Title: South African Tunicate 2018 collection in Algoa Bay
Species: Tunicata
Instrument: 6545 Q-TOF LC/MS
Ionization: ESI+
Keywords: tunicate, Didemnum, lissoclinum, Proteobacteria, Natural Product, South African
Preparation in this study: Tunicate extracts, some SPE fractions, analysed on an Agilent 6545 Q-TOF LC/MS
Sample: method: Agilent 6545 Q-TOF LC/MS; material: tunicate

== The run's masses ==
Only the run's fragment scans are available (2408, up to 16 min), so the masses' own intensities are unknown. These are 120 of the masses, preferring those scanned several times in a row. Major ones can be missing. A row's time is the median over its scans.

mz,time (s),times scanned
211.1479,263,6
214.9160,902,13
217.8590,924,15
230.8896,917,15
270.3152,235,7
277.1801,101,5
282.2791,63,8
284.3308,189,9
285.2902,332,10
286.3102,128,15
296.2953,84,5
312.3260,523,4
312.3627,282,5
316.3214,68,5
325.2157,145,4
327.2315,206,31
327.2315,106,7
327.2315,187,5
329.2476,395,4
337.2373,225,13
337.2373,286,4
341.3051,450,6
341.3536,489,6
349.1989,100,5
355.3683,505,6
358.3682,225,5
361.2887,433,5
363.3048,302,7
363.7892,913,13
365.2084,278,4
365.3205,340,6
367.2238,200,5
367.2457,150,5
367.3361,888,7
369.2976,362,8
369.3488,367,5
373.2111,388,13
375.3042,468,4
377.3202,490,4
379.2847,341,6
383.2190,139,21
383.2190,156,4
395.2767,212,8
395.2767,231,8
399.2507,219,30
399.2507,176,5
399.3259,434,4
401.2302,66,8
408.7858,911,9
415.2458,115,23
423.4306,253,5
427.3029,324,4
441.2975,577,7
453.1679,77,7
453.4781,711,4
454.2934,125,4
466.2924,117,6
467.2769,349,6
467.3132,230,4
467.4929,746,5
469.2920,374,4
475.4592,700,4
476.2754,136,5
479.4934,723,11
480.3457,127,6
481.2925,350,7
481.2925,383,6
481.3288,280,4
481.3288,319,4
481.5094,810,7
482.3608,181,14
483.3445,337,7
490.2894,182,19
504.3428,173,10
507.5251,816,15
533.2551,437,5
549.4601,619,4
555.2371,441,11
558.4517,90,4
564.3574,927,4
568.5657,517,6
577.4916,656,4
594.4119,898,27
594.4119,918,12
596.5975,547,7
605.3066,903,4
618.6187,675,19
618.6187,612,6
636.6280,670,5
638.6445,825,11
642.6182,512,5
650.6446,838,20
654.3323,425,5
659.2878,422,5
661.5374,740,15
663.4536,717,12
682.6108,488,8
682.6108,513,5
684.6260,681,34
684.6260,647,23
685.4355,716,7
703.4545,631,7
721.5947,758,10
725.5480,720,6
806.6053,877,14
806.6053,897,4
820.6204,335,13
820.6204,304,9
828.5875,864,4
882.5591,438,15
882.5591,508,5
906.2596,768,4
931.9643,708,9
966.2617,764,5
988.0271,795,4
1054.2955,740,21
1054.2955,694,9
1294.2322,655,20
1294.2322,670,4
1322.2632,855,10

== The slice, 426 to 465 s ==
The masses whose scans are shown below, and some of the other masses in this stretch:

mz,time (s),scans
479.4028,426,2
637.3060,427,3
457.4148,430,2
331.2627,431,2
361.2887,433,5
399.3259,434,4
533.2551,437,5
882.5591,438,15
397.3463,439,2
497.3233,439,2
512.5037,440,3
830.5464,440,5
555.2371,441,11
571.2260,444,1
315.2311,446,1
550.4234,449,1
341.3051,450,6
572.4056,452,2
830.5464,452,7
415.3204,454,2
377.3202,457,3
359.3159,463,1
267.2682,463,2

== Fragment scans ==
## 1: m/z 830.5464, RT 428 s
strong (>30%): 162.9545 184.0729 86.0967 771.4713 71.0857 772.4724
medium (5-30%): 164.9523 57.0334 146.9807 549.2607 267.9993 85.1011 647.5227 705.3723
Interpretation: Precursor loses C3H9N to 771.4713. Fragments with one fitting formula: 86.0967 C5H12N+, 85.1011 C6H13+, 71.0857 C5H11+, 57.0334 C3H5O+.

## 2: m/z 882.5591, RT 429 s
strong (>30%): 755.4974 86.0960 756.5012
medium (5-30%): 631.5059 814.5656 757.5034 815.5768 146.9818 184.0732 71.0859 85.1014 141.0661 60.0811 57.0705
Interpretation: Fragments with one fitting formula: 86.0960 C5H12N+, 85.1014 C6H13+, 71.0859 C5H11+, 60.0811 C3H10N+, 57.0705 C4H9+.

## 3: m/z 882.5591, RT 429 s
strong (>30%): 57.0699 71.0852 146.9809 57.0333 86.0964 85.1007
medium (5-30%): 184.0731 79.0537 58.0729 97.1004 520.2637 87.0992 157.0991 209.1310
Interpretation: Fragments with one fitting formula: 97.1004 C7H13+, 86.0964 C5H12N+, 85.1007 C6H13+, 79.0537 C6H7+, 71.0852 C5H11+, 57.0699 C4H9+, 57.0333 C3H5O+.

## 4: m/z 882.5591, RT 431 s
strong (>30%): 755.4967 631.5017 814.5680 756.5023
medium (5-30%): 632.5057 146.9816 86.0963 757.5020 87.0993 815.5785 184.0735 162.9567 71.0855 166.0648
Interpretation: Fragments with one fitting formula: 86.0963 C5H12N+, 71.0855 C5H11+.

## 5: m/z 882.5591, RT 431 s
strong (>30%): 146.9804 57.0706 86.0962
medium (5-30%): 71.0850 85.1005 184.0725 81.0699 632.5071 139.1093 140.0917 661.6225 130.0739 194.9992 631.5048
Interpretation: Fragments with one fitting formula: 86.0962 C5H12N+, 85.1005 C6H13+, 81.0699 C6H9+, 71.0850 C5H11+, 57.0706 C4H9+.

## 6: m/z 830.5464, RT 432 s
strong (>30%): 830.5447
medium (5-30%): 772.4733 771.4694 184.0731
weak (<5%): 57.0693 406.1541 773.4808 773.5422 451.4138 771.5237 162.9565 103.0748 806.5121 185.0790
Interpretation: Tentative composition C46H82KNO7P+.
Fragment ions: m/z 57.0693 C4H9+; m/z 103.0748 C5H11O2+; m/z 162.9565 C2H5KO4P+; m/z 451.4138 C29H55O3+; m/z 771.4694 C43H73KO7P+ (loss of C3H9N); m/z 830.5447 precursor

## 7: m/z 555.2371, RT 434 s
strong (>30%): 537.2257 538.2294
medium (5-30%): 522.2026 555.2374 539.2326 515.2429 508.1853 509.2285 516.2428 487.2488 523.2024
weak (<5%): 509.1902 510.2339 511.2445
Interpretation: Likely formula C33H32N4O3 ([M+Na]+, ion C33H32N4NaO3+). Class: Tetrapyrroles and derivatives. This ion alone may not settle the call.
Fragment ions: m/z 509.2285 C32H30N4NaO+ (loss of CH2O2); m/z 537.2257 C33H30N4NaO2+ (loss of H2O); m/z 555.2374 precursor

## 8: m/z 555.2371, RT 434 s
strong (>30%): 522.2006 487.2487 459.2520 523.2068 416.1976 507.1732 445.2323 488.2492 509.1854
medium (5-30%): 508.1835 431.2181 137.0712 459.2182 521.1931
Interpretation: Tentative composition C33H32N4NaO3+. This ion alone may not settle the call.
Fragment ions: m/z 137.0712 C7H9N2O+; m/z 459.2182 C30H27N4O+ (loss of C3H5NaO2); m/z 509.1854 C32H26N2NaO3+ (loss of CH6N2)

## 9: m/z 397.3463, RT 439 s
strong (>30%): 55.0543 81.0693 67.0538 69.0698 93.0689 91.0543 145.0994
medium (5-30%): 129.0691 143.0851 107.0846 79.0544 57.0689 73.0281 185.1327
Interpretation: Composition C28H45O+; not identified further.
Fragment ions: m/z 55.0543 C4H7+; m/z 57.0689 C4H9+; m/z 67.0538 C5H7+; m/z 69.0698 C5H9+; m/z 79.0544 C6H7+; m/z 81.0693 C6H9+; m/z 91.0543 C7H7+; m/z 93.0689 C7H9+; m/z 107.0846 C8H11+; m/z 129.0691 C10H9+; m/z 143.0851 C11H11+; m/z 185.1327 C14H17+
Ranked candidates for C28H44O [M+H]+: C=C(C)C(C)CCC(C)C1CCC2C3=CC=C4CC(O)CCC4(C)C3CCC21C, p=30%; Vitamin D2, C=C1CCC(O)CC1=CC=C1CCCC2(C)C1CCC2C(C)C=CC(C)C(C)C, p=6%; something else, p=64%

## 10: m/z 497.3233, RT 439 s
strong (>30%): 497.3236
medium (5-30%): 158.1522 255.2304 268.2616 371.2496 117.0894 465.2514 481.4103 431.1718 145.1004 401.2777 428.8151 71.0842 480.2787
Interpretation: Tentative composition C29H46NaO5+. This scan alone may not settle the call.

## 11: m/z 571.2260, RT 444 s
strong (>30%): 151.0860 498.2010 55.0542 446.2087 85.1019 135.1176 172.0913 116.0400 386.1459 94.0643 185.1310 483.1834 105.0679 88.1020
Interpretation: Fragments with one fitting formula: 135.1176 C10H15+, 94.0643 C6H8N+, 85.1019 C6H13+, 55.0542 C4H7+.

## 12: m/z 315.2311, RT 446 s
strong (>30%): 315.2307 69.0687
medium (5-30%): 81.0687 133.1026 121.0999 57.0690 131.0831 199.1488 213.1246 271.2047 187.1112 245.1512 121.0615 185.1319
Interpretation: Composition C21H31O2+; not identified further. This scan alone may not settle the call.

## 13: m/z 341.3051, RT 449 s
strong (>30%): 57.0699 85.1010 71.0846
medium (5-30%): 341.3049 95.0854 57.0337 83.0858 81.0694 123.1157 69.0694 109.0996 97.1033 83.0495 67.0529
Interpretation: Likely the lipid MG 18:0 (C21H42O4, [M+H-H2O]+).
Fragment ions: m/z 57.0337 C3H5O+; m/z 57.0699 C4H9+; m/z 69.0694 C5H9+; m/z 71.0846 C5H11+; m/z 81.0694 C6H9+; m/z 83.0495 C5H7O+; m/z 83.0858 C6H11+; m/z 85.1010 C6H13+; m/z 95.0854 C7H11+; m/z 341.3049 precursor

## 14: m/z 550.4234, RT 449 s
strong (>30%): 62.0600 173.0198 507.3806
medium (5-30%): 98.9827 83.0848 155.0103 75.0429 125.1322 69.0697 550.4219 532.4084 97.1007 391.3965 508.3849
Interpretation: A weak lead: LPE O-24:1, C29H60NO6P, [M+H]+.
Fragment ions: m/z 62.0600 C2H8NO+; m/z 69.0697 C5H9+; m/z 83.0848 C6H11+; m/z 97.1007 C7H13+; m/z 125.1322 C9H17+; m/z 155.0103 C3H8O5P+; m/z 507.3806 C27H56O6P+ (loss of C2H5N); m/z 550.4219 precursor

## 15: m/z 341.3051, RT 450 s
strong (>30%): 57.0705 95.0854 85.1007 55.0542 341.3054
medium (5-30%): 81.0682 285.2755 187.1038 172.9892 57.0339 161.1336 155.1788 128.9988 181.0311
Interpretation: Composition C21H41O3+; not identified further.
Fragment ions: m/z 55.0542 C4H7+; m/z 57.0339 C3H5O+; m/z 57.0705 C4H9+; m/z 85.1007 C6H13+; m/z 95.0854 C7H11+; m/z 155.1788 C11H23+; m/z 341.3054 precursor

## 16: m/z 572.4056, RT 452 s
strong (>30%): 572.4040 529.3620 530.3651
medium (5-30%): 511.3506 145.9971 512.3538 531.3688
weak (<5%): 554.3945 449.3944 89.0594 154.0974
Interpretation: Appears at about the same time as scan 14, and the two masses fit one molecule, C29H60NO6P, as [M+H]+ there and [M+Na]+ here. A weak lead: LPE O-24:1, C29H60NO6P, [M+Na]+.
Fragment ions: m/z 145.9971 C2H6NNaO3P+; m/z 511.3506 C27H53NaO5P+ (loss of C2H7NO); m/z 529.3620 C27H55NaO6P+ (loss of C2H5N); m/z 572.4040 precursor

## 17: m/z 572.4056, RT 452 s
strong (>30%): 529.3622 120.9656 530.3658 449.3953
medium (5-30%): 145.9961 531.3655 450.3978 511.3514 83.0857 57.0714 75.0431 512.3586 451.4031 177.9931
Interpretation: Comes out with scan 14, and together they fit one molecule, C29H60NO6P, as [M+H]+ there and [M+Na]+ here. A weak lead: LPE O-24:1, C29H60NO6P, [M+Na]+.
Fragment ions: m/z 75.0431 C3H7O2+; m/z 83.0857 C6H11+; m/z 449.3953 C27H54NaO3+; m/z 511.3514 C27H53NaO5P+ (loss of C2H7NO); m/z 529.3622 C27H55NaO6P+ (loss of C2H5N)

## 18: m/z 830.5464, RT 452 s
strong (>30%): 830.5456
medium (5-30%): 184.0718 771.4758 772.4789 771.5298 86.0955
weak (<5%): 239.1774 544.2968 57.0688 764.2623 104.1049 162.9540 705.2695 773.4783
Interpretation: Precursor loses C3H9N to 771.4758. Fragments with one fitting formula: 86.0955 C5H12N+.

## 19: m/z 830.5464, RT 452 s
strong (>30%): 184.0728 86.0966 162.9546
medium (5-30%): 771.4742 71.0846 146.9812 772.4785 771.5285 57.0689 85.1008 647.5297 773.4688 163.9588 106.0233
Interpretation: Precursor loses C3H9N to 771.4742. Fragments with one fitting formula: 86.0966 C5H12N+, 85.1008 C6H13+, 71.0846 C5H11+.

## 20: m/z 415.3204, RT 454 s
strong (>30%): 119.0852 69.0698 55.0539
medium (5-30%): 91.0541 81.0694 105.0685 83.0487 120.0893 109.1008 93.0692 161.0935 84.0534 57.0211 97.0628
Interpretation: Composition C27H43O3+; not identified further.
Fragment ions: m/z 55.0539 C4H7+; m/z 69.0698 C5H9+; m/z 81.0694 C6H9+; m/z 83.0487 C5H7O+; m/z 91.0541 C7H7+; m/z 93.0692 C7H9+; m/z 109.1008 C8H13+; m/z 119.0852 C9H11+
Ranked candidates for C27H42O3 [M+H]+: diosgenin, CC1CCC2(OC1)OC1CC3C4CC=C5CC(O)CCC5(C)C4CCC3(C)C1C2C, p=24%; C=C1C(=CC=C2CCCC3(C)C2CCC3C(C)CC(C)(C)C2CO2)CC(O)CC1O, p=4%; something else, p=72%

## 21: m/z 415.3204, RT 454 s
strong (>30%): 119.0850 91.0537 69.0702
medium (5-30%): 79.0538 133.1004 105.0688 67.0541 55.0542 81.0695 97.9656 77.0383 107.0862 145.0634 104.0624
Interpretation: Composition C27H43O3+; not identified further.
Fragment ions: m/z 55.0542 C4H7+; m/z 67.0541 C5H7+; m/z 69.0702 C5H9+; m/z 77.0383 C6H5+; m/z 79.0538 C6H7+; m/z 81.0695 C6H9+; m/z 91.0537 C7H7+; m/z 107.0862 C8H11+; m/z 119.0850 C9H11+; m/z 133.1004 C10H13+
Ranked candidates for C27H42O3 [M+H]+: diosgenin, CC1CCC2(OC1)OC1CC3C4CC=C5CC(O)CCC5(C)C4CCC3(C)C1C2C, p=24%; CCCCC=CC#CC#CCCCCCCCCCCCCC1CC(CO)OC1=O, p=8%; 8,25-dihydroxy-9,10-seco-4,6,10(19)-cholestatrien-3-one, C=C1CCC(=O)C=C1C=CC1(O)CCCC2(C)C(C(C)CCCC(C)(C)O)CCC12, p=5%; something else, p=63%

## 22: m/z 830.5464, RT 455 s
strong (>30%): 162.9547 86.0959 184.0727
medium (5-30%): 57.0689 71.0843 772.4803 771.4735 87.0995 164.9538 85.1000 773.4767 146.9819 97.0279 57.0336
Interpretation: Precursor loses C3H9N to 771.4735. Fragments with one fitting formula: 86.0959 C5H12N+, 57.0336 C3H5O+.

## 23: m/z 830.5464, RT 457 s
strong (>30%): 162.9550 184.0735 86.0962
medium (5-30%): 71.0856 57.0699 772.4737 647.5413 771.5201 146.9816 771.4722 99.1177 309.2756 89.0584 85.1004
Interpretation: Fragments with one fitting formula: 86.0962 C5H12N+, 85.1004 C6H13+, 71.0856 C5H11+, 57.0699 C4H9+.

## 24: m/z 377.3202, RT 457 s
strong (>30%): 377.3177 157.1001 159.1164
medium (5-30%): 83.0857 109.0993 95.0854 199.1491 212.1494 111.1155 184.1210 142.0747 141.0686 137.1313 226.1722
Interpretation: Tentative composition C28H41+. This scan alone may not settle the call.
Fragment ions: m/z 83.0857 C6H11+; m/z 95.0854 C7H11+; m/z 157.1001 C12H13+; m/z 159.1164 C12H15+; m/z 199.1491 C15H19+; m/z 226.1722 C17H22+•; m/z 377.3177 precursor

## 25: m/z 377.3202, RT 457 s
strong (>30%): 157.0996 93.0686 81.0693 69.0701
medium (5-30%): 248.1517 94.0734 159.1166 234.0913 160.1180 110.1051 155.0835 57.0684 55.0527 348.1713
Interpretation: Tentative composition C28H41+. This scan alone may not settle the call. Much of the strong signal is not assigned to this ion.

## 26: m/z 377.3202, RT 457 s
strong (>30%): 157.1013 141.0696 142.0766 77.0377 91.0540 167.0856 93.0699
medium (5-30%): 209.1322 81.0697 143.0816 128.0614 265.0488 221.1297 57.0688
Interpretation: Tentative composition C28H41+.
Fragment ions: m/z 77.0377 C6H5+; m/z 81.0697 C6H9+; m/z 91.0540 C7H7+; m/z 93.0699 C7H9+; m/z 128.0614 C10H8+•; m/z 141.0696 C11H9+; m/z 142.0766 C11H10+•; m/z 157.1013 C12H13+; m/z 167.0856 C13H11+; m/z 209.1322 C16H17+

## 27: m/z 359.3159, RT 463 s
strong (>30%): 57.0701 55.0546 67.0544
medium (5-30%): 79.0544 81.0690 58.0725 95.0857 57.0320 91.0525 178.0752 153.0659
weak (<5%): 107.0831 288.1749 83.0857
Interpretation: A weak lead: MG 18:0, C21H42O4, [M+H]+.
Fragment ions: m/z 55.0546 C4H7+; m/z 57.0701 C4H9+; m/z 67.0544 C5H7+; m/z 79.0544 C6H7+; m/z 81.0690 C6H9+; m/z 83.0857 C6H11+; m/z 95.0857 C7H11+

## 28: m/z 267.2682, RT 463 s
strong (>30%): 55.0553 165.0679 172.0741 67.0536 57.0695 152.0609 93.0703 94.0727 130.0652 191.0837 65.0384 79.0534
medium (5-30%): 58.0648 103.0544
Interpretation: Composition C18H35O+; not identified further. This scan alone may not settle the call.

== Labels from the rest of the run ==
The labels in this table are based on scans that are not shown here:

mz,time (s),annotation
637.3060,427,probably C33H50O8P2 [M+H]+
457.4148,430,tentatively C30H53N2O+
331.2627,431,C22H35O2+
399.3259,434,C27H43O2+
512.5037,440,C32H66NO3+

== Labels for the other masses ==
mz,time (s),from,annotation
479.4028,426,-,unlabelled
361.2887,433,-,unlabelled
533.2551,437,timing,probably [M+H]+ of the molecule that gives 555.2371 (C33H32N4O3)
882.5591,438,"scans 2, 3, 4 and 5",unlabelled
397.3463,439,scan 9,C28H45O+
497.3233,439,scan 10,tentatively C29H46NaO5+
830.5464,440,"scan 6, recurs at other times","tentatively C46H82KNO7P+ (perhaps background, or a peak's tail)"
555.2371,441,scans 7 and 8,probably C33H32N4O3 [M+Na]+
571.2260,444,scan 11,unlabelled
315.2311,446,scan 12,probably C21H31O2+
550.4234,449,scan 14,"tentatively LPE O-24:1, C29H60NO6P [M+H]+"
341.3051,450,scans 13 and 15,"likely MG 18:0, C21H42O4 [M+H-H2O]+"
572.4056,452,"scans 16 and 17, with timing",probably [M+Na]+ of the molecule that gives 550.4234 (tentatively LPE O-24:1)
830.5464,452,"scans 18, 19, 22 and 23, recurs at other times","unlabelled (perhaps background, or a peak's tail)"
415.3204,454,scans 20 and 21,C27H43O3+
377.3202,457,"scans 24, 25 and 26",tentatively C28H41+
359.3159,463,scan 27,"tentatively MG 18:0, C21H42O4 [M+H]+"
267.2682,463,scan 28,probably C18H35O+

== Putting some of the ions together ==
- At 441 s, 2 masses probably come from one molecule, C33H32N4O3: 555.2371 [M+Na]+ and 533.2551 [M+H]+.
- At 449 s, 2 masses probably come from one molecule, tentatively LPE O-24:1 (C29H60NO6P): 550.4234 [M+H]+ and 572.4056 [M+Na]+.